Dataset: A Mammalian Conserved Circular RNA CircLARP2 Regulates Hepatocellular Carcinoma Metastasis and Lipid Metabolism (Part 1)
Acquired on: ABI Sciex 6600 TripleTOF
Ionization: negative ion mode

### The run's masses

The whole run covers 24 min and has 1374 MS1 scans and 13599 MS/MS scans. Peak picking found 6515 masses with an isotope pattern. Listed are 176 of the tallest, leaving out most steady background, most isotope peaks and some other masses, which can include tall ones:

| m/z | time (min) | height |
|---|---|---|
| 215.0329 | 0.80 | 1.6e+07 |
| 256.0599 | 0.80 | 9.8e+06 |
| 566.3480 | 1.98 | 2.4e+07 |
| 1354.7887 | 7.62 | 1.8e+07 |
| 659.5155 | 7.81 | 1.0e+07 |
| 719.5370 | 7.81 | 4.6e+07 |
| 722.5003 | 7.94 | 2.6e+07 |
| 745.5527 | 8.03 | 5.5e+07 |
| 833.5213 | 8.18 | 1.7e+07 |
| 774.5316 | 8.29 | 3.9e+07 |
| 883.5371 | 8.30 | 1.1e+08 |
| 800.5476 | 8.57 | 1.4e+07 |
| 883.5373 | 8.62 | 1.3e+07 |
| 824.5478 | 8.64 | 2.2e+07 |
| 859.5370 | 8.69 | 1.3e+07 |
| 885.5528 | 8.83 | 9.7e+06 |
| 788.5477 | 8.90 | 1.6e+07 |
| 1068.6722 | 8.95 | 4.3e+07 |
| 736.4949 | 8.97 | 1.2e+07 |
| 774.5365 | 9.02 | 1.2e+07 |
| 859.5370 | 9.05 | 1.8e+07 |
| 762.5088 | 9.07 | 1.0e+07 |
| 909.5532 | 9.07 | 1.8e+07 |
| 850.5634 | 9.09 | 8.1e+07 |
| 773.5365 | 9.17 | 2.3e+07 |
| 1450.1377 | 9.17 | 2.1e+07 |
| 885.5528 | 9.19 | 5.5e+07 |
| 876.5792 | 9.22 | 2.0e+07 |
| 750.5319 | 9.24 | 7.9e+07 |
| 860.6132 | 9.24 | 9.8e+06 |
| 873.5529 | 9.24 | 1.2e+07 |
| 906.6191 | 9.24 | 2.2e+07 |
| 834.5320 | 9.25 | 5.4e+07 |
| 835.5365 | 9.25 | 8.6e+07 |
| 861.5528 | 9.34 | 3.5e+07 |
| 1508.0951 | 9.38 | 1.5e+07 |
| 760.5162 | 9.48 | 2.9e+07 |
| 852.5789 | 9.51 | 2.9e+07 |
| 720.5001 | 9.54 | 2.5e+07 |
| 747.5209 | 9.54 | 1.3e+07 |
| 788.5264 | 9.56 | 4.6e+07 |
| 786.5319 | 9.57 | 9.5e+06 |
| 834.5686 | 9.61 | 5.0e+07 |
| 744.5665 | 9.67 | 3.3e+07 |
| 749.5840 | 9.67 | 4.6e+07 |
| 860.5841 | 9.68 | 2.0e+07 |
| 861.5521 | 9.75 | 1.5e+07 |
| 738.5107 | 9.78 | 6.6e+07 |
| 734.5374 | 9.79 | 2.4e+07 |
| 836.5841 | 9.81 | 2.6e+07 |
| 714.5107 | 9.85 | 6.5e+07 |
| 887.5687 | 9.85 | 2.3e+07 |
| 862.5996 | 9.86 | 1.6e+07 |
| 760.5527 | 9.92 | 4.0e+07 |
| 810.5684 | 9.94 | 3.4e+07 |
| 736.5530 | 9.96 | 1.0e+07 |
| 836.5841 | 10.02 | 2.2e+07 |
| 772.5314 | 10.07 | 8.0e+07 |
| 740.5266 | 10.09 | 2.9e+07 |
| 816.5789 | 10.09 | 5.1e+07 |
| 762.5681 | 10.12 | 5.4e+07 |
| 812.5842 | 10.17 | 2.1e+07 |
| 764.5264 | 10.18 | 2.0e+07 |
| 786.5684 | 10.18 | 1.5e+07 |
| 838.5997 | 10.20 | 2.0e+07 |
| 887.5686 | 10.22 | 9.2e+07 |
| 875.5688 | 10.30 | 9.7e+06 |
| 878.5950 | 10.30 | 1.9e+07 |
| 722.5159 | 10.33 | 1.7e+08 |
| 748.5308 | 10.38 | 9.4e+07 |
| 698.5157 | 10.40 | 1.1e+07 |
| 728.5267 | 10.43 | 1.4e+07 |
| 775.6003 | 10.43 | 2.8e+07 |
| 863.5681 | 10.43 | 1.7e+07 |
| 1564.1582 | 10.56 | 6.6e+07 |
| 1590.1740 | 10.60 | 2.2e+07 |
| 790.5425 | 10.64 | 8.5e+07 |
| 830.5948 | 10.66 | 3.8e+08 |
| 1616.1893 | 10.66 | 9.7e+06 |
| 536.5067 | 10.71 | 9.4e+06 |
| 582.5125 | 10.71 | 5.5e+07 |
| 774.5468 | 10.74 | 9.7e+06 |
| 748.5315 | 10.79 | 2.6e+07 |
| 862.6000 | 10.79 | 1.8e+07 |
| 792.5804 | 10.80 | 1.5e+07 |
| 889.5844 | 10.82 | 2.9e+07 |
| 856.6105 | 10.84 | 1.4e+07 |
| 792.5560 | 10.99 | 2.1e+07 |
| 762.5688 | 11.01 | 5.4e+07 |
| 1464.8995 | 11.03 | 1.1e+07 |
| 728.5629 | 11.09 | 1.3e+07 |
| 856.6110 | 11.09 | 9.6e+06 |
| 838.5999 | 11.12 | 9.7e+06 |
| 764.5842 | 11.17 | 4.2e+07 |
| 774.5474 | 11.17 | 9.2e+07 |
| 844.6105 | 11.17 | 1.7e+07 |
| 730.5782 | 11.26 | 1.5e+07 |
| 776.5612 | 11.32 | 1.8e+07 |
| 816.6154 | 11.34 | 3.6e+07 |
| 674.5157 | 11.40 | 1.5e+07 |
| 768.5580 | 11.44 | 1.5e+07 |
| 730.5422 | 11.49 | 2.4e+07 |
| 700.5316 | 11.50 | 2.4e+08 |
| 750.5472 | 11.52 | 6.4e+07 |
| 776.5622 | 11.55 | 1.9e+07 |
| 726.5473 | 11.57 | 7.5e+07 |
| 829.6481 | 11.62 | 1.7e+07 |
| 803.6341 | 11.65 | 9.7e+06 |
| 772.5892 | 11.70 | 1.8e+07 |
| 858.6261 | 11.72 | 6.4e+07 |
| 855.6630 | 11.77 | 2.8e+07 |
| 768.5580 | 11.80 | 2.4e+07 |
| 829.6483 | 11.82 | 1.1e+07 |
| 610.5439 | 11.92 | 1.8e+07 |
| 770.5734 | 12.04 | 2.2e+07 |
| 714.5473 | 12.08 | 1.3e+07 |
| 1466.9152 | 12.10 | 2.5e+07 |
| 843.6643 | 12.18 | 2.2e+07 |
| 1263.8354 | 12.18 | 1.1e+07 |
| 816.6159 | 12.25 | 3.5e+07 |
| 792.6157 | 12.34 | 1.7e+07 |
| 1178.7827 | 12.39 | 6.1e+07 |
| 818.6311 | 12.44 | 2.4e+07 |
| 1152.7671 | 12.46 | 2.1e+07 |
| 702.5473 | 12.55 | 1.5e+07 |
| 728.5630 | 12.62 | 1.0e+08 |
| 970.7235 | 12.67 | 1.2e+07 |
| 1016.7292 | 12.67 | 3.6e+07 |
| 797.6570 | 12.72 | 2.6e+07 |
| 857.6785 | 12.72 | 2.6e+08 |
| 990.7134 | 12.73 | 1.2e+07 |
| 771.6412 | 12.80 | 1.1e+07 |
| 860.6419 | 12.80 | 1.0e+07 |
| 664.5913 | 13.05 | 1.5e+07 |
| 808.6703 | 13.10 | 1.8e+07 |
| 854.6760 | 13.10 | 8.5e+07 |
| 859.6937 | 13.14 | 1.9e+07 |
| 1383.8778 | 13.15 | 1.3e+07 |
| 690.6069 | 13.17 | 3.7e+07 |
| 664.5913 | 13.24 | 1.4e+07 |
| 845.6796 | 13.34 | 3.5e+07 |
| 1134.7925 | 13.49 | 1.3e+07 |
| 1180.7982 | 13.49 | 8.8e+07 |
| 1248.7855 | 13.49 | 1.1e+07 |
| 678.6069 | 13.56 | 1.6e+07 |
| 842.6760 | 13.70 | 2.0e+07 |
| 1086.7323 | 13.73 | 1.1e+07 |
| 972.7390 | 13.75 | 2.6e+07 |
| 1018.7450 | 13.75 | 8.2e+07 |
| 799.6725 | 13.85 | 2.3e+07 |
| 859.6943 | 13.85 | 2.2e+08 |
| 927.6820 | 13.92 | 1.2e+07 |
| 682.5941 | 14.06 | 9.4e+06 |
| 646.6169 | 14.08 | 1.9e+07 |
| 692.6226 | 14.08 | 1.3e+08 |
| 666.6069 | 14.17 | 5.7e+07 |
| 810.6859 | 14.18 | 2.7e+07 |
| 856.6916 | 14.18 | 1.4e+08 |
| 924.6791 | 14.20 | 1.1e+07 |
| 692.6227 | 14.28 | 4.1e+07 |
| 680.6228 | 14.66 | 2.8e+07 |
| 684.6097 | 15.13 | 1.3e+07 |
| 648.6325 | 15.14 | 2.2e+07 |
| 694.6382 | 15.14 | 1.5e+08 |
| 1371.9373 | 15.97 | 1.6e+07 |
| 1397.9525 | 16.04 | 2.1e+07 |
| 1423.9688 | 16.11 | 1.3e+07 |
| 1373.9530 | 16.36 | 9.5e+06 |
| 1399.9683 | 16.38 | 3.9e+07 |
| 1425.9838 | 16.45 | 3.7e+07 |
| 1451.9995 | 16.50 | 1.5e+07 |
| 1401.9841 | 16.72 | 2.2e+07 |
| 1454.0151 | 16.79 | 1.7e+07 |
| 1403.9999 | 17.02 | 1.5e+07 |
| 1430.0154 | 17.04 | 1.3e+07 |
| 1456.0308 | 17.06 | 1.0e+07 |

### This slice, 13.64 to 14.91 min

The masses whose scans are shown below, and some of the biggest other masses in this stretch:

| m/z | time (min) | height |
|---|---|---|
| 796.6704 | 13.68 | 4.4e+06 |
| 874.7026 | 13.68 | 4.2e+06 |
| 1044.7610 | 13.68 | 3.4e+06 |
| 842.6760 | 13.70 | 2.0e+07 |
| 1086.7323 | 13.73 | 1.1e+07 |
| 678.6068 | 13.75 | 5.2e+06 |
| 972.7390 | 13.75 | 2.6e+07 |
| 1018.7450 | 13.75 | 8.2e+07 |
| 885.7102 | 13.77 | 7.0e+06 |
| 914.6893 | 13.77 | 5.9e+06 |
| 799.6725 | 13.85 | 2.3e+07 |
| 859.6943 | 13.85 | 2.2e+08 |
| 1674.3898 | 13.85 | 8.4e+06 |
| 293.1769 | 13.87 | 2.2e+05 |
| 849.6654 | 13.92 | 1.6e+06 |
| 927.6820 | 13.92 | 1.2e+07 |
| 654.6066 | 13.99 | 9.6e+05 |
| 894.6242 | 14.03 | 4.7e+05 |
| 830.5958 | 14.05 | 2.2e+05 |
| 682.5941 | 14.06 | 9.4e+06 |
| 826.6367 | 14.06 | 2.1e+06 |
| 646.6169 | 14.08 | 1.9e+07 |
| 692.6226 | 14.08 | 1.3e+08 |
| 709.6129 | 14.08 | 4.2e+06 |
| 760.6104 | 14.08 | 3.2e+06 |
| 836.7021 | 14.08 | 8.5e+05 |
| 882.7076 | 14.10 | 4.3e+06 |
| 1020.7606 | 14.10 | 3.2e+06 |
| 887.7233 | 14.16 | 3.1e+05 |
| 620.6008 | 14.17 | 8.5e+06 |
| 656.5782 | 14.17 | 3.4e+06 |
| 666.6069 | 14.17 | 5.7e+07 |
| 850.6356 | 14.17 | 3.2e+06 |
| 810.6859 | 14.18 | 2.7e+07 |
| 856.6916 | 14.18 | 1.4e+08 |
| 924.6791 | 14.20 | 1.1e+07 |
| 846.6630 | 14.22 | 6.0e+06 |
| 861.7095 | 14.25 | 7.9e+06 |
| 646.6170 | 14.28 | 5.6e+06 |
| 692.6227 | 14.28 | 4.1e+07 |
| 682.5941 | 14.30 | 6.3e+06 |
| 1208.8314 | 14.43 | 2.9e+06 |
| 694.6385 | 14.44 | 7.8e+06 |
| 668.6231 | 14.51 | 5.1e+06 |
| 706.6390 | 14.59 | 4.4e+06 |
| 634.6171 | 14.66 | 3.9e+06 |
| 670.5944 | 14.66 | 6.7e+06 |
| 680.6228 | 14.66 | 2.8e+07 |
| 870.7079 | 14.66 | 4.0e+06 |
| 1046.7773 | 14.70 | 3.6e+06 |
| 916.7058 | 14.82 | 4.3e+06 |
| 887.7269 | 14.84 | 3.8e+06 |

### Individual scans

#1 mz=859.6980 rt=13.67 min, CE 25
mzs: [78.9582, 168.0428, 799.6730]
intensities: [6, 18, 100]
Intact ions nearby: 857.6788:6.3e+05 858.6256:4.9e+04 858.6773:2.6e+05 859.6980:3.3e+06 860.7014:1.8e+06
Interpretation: C48H96N2O8P-; most likely C47H95N2O6P as [M+HCOO]-. No structure assigned. Confidence 0.90.
Fragment ions:
- 168.0428 C4H11NO4P-
- 799.6730 C46H92N2O6P- (C2H4O2 lost)

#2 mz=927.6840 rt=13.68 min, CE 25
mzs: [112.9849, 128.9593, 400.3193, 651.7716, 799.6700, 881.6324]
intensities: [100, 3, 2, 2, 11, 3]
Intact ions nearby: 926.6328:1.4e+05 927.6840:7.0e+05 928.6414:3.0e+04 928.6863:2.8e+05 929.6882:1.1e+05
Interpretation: Best ion formula, uncertain: C49H97N2NaO10P-. Another ion of the same compound would help confirm this.

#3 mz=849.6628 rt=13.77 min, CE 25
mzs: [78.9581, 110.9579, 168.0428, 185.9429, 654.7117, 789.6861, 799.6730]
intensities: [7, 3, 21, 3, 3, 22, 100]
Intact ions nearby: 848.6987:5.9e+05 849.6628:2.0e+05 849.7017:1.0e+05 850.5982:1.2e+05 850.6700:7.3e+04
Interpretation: Best ion formula, uncertain: C47H95ClN2O6P-.

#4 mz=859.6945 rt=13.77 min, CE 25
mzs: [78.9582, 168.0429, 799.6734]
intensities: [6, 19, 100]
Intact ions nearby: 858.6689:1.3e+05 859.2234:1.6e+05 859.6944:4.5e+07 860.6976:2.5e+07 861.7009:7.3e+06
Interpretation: Elutes with scan 3, and the two masses fit one molecule, C47H95N2O6P, as [M+Cl]- there and [M+HCOO]- here. So this ion is probably C48H96N2O8P-.
Fragment ions:
- 168.0429 C4H11NO4P-
- 799.6734 C46H92N2O6P- (C2H4O2 lost)

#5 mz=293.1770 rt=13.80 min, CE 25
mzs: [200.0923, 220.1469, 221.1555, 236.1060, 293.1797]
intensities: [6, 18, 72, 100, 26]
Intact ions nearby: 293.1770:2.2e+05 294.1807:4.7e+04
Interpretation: C17H25O4-; most likely C17H26O4 as [M-H]-. No structure assigned. Confidence 0.99.
Possible structures for C17H26O4 [M-H]- (probability):
- 18% CC(C)(C)C1=CC(O)(CCC(=O)O)C=C(C(C)(C)C)C1=O
- 4% CCOC(=O)C1=CC(O)(C(C)(C)C)C(=O)C(C(C)(C)C)=C1
- 4% (3,5-ditert-butyl-4-hydroxyphenyl) 3-hydroxypropanoate, CC(C)(C)c1cc(OC(=O)CCO)cc(C(C)(C)C)c1O
- 74% something else
Fragment ions:
- 220.1469 C14H20O2-•
- 221.1555 C14H21O2- (C3H4O2 lost)
- 236.1060 C13H16O4-•
- 293.1797 precursor

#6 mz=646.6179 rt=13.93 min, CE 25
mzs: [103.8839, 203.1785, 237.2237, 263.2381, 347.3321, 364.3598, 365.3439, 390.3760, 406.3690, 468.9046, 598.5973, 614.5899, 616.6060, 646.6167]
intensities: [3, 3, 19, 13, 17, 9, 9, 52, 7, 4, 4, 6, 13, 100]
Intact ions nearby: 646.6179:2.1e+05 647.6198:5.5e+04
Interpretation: The ion is C42H80NO3-. Confidence 1.00. Class: Sphingolipids.
Fragment ions:
- 237.2237 C16H29O-
- 263.2381 C18H31O-
- 347.3321 C24H43O-
- 364.3598 C24H46NO-
- 365.3439 C24H45O2-
- 390.3760 C26H48NO-
- 614.5899 C41H76NO2- (CH4O lost)
- 616.6060 C41H78NO2- (CH2O lost)
- 646.6167 precursor

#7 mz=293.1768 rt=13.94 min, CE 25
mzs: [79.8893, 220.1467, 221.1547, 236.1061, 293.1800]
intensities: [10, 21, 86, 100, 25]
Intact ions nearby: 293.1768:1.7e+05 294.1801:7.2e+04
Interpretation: C17H25O4-; most likely C17H26O4 as [M-H]-. No structure assigned. Confidence 0.99.
Possible structures for C17H26O4 [M-H]- (probability):
- 18% CC(C)(C)C1=CC(O)(CCC(=O)O)C=C(C(C)(C)C)C1=O
- 4% CCOC(=O)C1=CC(O)(C(C)(C)C)C(=O)C(C(C)(C)C)=C1
- 4% (3,5-ditert-butyl-4-hydroxyphenyl) 3-hydroxypropanoate, CC(C)(C)c1cc(OC(=O)CCO)cc(C(C)(C)C)c1O
- 74% something else
Fragment ions:
- 220.1467 C14H20O2-•
- 221.1547 C14H21O2- (C3H4O2 lost)
- 236.1061 C13H16O4-•
- 293.1800 precursor

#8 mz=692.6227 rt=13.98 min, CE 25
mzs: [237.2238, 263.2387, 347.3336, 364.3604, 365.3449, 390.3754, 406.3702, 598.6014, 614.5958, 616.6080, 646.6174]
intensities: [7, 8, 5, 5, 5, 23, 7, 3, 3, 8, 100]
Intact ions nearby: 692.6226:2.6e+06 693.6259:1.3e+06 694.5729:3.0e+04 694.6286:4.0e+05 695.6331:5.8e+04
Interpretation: Elutes with scan 6, and together they fit one molecule, C42H81NO3, as [M-H]- there and [M+HCOO]- here. So this ion is probably C43H82NO5-.
Fragment ions:
- 237.2238 C16H29O-
- 263.2387 C18H31O-
- 347.3336 C24H43O-
- 364.3604 C24H46NO-
- 390.3754 C26H48NO-
- 406.3702 C26H48NO2-
- 646.6174 C42H80NO3- (CH2O2 lost)

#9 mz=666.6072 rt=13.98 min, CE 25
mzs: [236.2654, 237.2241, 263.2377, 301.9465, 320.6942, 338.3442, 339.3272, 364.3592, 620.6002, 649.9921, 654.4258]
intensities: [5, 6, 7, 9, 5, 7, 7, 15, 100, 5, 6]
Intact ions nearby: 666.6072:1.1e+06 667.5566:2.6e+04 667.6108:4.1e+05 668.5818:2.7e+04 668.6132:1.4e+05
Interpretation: The ion is C41H80NO5-. Confidence 1.00. Class: Sphingolipids.
Fragment ions:
- 237.2241 C16H29O-
- 338.3442 C22H44NO-
- 339.3272 C22H43O2-
- 364.3592 C24H46NO-
- 620.6002 C40H78NO3- (CH2O2 lost)

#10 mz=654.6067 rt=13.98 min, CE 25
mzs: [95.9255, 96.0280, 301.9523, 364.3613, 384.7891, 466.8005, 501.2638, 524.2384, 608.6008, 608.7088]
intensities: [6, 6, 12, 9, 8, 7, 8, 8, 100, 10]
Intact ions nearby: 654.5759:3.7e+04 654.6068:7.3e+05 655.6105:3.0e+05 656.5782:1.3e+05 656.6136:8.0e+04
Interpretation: The ion is C40H80NO5-. Confidence 0.98. Class: Sphingolipids.
Fragment ions:
- 608.6008 C39H78NO3- (CH2O2 lost)

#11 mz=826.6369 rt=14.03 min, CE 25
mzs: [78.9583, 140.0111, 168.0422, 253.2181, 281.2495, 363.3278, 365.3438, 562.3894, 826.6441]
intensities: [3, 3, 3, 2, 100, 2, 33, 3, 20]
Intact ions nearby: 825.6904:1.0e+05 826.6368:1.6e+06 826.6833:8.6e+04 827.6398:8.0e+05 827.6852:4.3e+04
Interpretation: Lipid: PE 18:1_24:1 (C47H90NO8P, [M-H]-). Double-bond positions are not determined.
Fragment ions:
- 281.2495 C18H33O2-
- 365.3438 C24H45O2-
- 826.6441 precursor

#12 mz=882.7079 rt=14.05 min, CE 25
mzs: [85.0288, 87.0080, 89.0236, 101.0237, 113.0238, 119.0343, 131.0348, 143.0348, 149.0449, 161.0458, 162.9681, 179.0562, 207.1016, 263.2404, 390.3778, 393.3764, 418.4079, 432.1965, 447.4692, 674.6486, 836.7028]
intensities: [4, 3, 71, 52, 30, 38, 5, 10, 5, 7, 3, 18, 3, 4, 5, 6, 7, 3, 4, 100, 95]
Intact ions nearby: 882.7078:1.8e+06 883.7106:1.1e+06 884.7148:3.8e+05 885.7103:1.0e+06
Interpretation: The ion is C51H96NO10-. Confidence 1.00. Class: Sphingolipids.
Fragment ions:
- 85.0288 C4H5O2-
- 113.0238 C5H5O3-
- 131.0348 C5H7O4-
- 143.0348 C6H7O4-
- 161.0458 C6H9O5-
- 179.0562 C6H11O6-
- 418.4079 C28H52NO-
- 674.6486 C44H84NO3-
- 836.7028 C50H94NO8- (CH2O2 lost)

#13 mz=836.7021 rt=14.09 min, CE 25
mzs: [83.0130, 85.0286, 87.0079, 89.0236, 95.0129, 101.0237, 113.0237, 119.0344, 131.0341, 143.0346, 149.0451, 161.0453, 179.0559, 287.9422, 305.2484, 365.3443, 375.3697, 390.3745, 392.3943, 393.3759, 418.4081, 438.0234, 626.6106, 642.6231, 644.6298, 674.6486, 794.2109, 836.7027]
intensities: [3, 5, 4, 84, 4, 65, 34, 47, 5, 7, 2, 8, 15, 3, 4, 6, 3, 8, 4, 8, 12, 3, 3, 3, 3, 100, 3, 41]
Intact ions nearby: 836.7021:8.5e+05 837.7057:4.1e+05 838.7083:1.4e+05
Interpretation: Appears at about the same time as scan 12, which has this ion among its fragments, so it may be a piece formed before the scan. Without that clue: C50H94NO8-; most likely C50H95NO8 as [M-H]-. No structure assigned. Confidence 0.99. Class: Sphingolipids.
Fragment ions:
- 101.0237 C4H5O3-
- 119.0344 C4H7O4-
- 143.0346 C6H7O4-
- 161.0453 C6H9O5-
- 179.0559 C6H11O6-
- 365.3443 C24H45O2-
- 390.3745 C26H48NO-
- 393.3759 C26H49O2-
- 674.6486 C44H84NO3-
- 836.7027 precursor

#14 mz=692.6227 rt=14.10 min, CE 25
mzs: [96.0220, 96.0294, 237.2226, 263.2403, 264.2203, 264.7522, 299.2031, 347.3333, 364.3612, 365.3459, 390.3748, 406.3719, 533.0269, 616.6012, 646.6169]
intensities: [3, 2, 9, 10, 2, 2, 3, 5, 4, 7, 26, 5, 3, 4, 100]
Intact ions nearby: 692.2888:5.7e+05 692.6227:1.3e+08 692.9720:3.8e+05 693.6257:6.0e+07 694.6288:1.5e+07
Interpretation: Appears at about the same time as scan 6, and together they fit one molecule, C42H81NO3, as [M-H]- there and [M+HCOO]- here. So this ion is probably C43H82NO5-.
Fragment ions:
- 237.2226 C16H29O-
- 347.3333 C24H43O-
- 390.3748 C26H48NO-
- 646.6169 C42H80NO3- (CH2O2 lost)

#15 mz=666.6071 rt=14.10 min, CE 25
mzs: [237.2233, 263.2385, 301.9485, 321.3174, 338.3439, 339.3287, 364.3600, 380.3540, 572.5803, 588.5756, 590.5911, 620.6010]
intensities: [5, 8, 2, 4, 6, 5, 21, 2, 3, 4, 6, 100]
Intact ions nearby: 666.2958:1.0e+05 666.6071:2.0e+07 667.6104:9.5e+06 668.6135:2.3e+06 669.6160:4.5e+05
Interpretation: The ion is C41H80NO5-. Confidence 1.00. Class: Sphingolipids.
Fragment ions:
- 237.2233 C16H29O-
- 263.2385 C18H31O-
- 321.3174 C22H41O-
- 338.3439 C22H44NO-
- 339.3287 C22H43O2-
- 364.3600 C24H46NO-
- 588.5756 C39H74NO2- (C2H6O3 lost)
- 590.5911 C39H76NO2- (C2H4O3 lost)
- 620.6010 C40H78NO3- (CH2O2 lost)

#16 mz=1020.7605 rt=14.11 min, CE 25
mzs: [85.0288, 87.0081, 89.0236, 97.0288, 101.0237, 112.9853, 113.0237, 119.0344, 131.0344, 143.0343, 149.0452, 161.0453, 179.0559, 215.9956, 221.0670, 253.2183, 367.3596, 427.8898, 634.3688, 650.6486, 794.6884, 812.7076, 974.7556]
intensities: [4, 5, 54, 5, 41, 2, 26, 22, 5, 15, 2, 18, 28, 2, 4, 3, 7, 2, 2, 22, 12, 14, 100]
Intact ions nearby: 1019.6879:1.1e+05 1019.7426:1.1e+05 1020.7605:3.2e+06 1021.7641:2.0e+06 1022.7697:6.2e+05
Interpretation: The ion is C55H106NO15-. Confidence 0.98. Class: Sphingolipids.
Fragment ions:
- 87.0081 C3H3O3-
- 97.0288 C5H5O2-
- 119.0344 C4H7O4-
- 131.0344 C5H7O4-
- 161.0453 C6H9O5-
- 179.0559 C6H11O6-
- 221.0670 C8H13O7-
- 367.3596 C24H47O2-
- 650.6486 C42H84NO3-
- 794.6884 C48H92NO7-
- 974.7556 C54H104NO13- (CH2O2 lost)

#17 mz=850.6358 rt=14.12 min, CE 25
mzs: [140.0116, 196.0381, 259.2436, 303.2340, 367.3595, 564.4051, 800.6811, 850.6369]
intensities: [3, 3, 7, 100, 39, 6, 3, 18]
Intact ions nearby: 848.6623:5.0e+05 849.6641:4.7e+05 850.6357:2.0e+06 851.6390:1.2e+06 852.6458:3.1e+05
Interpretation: Lipid: PE 20:4_24:0 (C49H90NO8P, [M-H]-).
Fragment ions:
- 259.2436 C19H31-
- 303.2340 C20H31O2-
- 367.3595 C24H47O2-
- 564.4051 C29H59NO7P-
- 850.6369 precursor

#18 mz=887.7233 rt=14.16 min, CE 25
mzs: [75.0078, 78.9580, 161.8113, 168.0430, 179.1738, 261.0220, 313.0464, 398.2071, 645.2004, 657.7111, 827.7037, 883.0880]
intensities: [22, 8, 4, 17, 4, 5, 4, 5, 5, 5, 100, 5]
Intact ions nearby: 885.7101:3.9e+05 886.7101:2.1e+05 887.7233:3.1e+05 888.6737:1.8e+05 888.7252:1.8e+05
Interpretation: Fragments are those of a sphingomyelin. Mass fits SM 44:1;O2, C49H99N2O6P, as [M+HCOO]-.
Fragment ions:
- 168.0430 C4H11NO4P-
- 827.7037 C48H96N2O6P- (C2H4O2 lost)

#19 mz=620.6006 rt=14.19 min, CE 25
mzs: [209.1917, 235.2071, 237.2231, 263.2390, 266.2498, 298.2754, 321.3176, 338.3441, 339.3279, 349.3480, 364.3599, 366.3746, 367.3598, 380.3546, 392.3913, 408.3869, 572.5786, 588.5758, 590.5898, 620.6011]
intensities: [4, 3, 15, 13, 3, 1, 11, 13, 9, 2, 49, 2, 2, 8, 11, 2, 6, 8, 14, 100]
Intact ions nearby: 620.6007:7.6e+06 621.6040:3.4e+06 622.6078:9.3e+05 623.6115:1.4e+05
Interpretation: This mass peaks at the same time as that of scan 9, and the two masses fit one molecule, C40H79NO3, as [M+HCOO]- there and [M-H]- here. Tentative: Cer 40:1;O2 (C40H79NO3, [M-H]-). Sum composition; the individual chains are not resolved. Class: ceramide.
Fragment ions:
- 209.1917 C14H25O-
- 235.2071 C16H27O-
- 237.2231 C16H29O-
- 263.2390 C18H31O-
- 298.2754 C18H36NO2-
- 321.3176 C22H41O-
- 338.3441 C22H44NO-
- 339.3279 C22H43O2-
- 349.3480 C24H45O-
- 364.3599 C24H46NO-
- 367.3598 C24H47O2-
- 380.3546 C24H46NO2-
- 392.3913 C26H50NO-
- 408.3869 C26H50NO2-
- 572.5786 C39H74NO- (CH4O2 lost)
- 588.5758 C39H74NO2- (CH4O lost)
- 590.5898 C39H76NO2- (CH2O lost)
- 620.6011 precursor

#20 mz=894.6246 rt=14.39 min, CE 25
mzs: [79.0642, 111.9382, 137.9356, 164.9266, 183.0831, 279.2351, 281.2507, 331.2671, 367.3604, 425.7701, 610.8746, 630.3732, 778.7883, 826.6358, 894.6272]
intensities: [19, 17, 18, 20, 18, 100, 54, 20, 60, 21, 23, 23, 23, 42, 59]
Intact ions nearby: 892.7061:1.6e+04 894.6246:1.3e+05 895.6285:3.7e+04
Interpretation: This mass peaks at the same time as that of scan 11, and together they fit one molecule, C47H90NO8P, as [M-H]- there and [M-H+HCOONa]- here. That would make the ion C48H90NNaO10P-.

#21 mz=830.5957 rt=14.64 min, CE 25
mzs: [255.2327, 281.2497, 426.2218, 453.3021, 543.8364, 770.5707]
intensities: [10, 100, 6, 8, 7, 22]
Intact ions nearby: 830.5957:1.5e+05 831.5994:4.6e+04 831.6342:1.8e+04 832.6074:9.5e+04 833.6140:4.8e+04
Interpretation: Level 3: PC 18:1_18:1 | C44H84NO8P | [M+HCOO]-.
Fragment ions:
- 281.2497 C18H33O2-
- 426.2218 C25H33NO3P-
- 453.3021 C29H41O4-
- 770.5707 C43H81NO8P- (C2H4O2 lost)

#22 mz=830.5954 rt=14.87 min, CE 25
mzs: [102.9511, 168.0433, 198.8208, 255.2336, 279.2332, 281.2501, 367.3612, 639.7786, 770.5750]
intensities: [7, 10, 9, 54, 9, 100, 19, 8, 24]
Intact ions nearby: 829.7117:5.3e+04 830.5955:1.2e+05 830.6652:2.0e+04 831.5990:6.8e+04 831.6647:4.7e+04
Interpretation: Level 3: PC 18:1_18:1 | C44H84NO8P | [M+HCOO]-.
Fragment ions:
- 168.0433 C4H11NO4P-
- 255.2336 C16H31O2-
- 279.2332 C18H31O2-
- 281.2501 C18H33O2-
- 770.5750 C43H81NO8P- (C2H4O2 lost)

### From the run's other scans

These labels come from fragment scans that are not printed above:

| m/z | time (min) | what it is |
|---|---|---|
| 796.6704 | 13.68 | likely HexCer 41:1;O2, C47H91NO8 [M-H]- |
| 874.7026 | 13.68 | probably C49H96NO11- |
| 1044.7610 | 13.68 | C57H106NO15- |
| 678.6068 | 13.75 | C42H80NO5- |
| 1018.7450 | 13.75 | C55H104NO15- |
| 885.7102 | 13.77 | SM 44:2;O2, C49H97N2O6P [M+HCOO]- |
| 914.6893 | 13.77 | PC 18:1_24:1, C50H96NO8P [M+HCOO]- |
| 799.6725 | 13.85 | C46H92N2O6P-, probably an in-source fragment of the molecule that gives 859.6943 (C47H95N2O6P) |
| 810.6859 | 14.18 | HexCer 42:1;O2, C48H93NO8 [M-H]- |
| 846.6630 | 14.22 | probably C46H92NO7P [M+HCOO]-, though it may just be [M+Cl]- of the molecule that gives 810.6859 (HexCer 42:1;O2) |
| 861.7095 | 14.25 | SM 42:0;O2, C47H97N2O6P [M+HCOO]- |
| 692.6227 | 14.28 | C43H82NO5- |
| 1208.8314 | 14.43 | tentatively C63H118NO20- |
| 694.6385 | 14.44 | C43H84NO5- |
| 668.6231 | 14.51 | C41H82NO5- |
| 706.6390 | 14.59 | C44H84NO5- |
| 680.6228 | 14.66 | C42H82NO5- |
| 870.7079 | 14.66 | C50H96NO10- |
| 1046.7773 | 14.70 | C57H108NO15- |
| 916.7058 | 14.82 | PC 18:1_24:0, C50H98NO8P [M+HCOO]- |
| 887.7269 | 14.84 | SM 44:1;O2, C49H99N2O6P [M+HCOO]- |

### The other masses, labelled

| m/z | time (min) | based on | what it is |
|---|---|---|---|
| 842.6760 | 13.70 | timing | probably [M+HCOO]- of the molecule that gives 796.6704 (likely HexCer 41:1;O2) |
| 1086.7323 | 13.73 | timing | probably [M+HCOO+HCOONa]- of the molecule that gives 1018.7450 (C54H103NO13) |
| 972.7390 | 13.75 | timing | probably [M-H]- of the molecule that gives 1018.7450 (C54H103NO13) |
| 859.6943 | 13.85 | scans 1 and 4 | probably C47H95N2O6P [M+HCOO]- |
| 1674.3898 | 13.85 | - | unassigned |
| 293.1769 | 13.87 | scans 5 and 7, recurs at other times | probably C17H26O4 [M-H]- (perhaps background, or a peak's tail) |
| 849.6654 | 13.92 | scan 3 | tentatively C47H95ClN2O6P- |
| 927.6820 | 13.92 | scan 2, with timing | tentatively C49H97N2NaO10P-, though it may just be [M+CF3COO]- of the molecule that gives 849.6654 (tentatively C47H95N2O6P) |
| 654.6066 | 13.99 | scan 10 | C40H80NO5- |
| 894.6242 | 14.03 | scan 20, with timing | probably [M-H+HCOONa]- of the molecule that gives 826.6367 (PE 18:1_24:1) |
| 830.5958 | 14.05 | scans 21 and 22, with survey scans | probably an isotope peak of 828.5984, and not the ion that its scan alone suggests |
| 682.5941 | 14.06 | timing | probably [M+Cl]- of the molecule that gives 692.6226 (C42H81NO3) |
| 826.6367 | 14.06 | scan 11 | PE 18:1_24:1, C47H90NO8P [M-H]- |
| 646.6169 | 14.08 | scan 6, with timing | probably [M-H]- of the molecule that gives 692.6226 (C42H81NO3) |
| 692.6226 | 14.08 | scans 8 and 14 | C43H82NO5-, which with 646.6169, 682.5941, 709.6129 and 760.6104 fits [M+HCOO]- of C42H81NO3 |
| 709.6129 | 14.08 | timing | probably [M+NO3]- of the molecule that gives 692.6226 (C42H81NO3) |
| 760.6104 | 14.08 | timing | probably [M+HCOO+HCOONa]- of the molecule that gives 692.6226 (C42H81NO3) |
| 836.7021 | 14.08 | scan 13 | probably C50H95NO8 [M-H]- |
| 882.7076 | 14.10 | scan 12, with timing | probably [M+HCOO]- of the molecule that gives 836.7021 (C50H95NO8) |
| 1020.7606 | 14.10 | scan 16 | C55H106NO15- |
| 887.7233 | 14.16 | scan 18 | SM 44:1;O2, C49H99N2O6P [M+HCOO]- |
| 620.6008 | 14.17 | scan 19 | tentatively Cer 40:1;O2 or an isomer, C40H79NO3 [M-H]- |
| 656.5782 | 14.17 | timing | probably [M+Cl]- of the molecule that gives 620.6008 (tentatively Cer 40:1;O2 or an isomer) |
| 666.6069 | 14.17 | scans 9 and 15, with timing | probably [M+HCOO]- of the molecule that gives 620.6008 (tentatively Cer 40:1;O2 or an isomer) |
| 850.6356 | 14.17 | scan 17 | PE 20:4_24:0, C49H90NO8P [M-H]- |
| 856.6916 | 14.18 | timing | probably [M+HCOO]- of the molecule that gives 810.6859 (HexCer 42:1;O2) |
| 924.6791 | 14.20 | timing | probably [M+CF3COO]- of the molecule that gives 810.6859 (HexCer 42:1;O2) |
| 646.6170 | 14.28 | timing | probably [M-H]- of the molecule that gives 692.6227 (C42H81NO3) |
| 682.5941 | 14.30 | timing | probably [M+Cl]- of the molecule that gives 692.6227 (C42H81NO3) |
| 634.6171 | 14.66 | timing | probably [M-H]- of the molecule that gives 680.6228 (C41H81NO3) |
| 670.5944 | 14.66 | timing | probably [M+Cl]- of the molecule that gives 680.6228 (C41H81NO3) |

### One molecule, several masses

- At 13.68 min, 2 masses probably come from one molecule, likely HexCer 41:1;O2 (C47H91NO8): 796.6704 [M-H]- and 842.6760 [M+HCOO]-.
- At 13.75 min, 3 masses probably come from one molecule, C54H103NO13: 1018.7450 [M+HCOO]-, 972.7390 [M-H]- and 1086.7323 [M+HCOO+HCOONa]-.
- At 13.85 min, 2 masses probably come from one molecule, C47H95N2O6P: 859.6943 [M+HCOO]- and 799.6725 fragment.
- At 14.06 min, 2 masses probably come from one molecule, PE 18:1_24:1 (C47H90NO8P): 826.6367 [M-H]- and 894.6242 [M-H+HCOONa]-.
- At 14.08 min, 2 masses probably come from one molecule, C50H95NO8: 836.7021 [M-H]- and 882.7076 [M+HCOO]-.
- At 14.08 min, 5 masses probably come from one molecule, C42H81NO3: 692.6226 [M+HCOO]-, 646.6169 [M-H]-, 682.5941 [M+Cl]-, 709.6129 [M+NO3]- and 760.6104 [M+HCOO+HCOONa]-.
- At 14.17 min, 3 masses probably come from one molecule, tentatively Cer 40:1;O2 or an isomer (C40H79NO3): 620.6008 [M-H]-, 666.6069 [M+HCOO]- and 656.5782 [M+Cl]-.
- At 14.18 min, 3 masses probably come from one molecule, HexCer 42:1;O2 (C48H93NO8): 810.6859 [M-H]-, 856.6916 [M+HCOO]- and 924.6791 [M+CF3COO]-.
- At 14.28 min, 3 masses probably come from one molecule, C42H81NO3: 692.6227 [M+HCOO]-, 646.6170 [M-H]- and 682.5941 [M+Cl]-.
- At 14.66 min, 3 masses probably come from one molecule, C41H81NO3: 680.6228 [M+HCOO]-, 634.6171 [M-H]- and 670.5944 [M+Cl]-.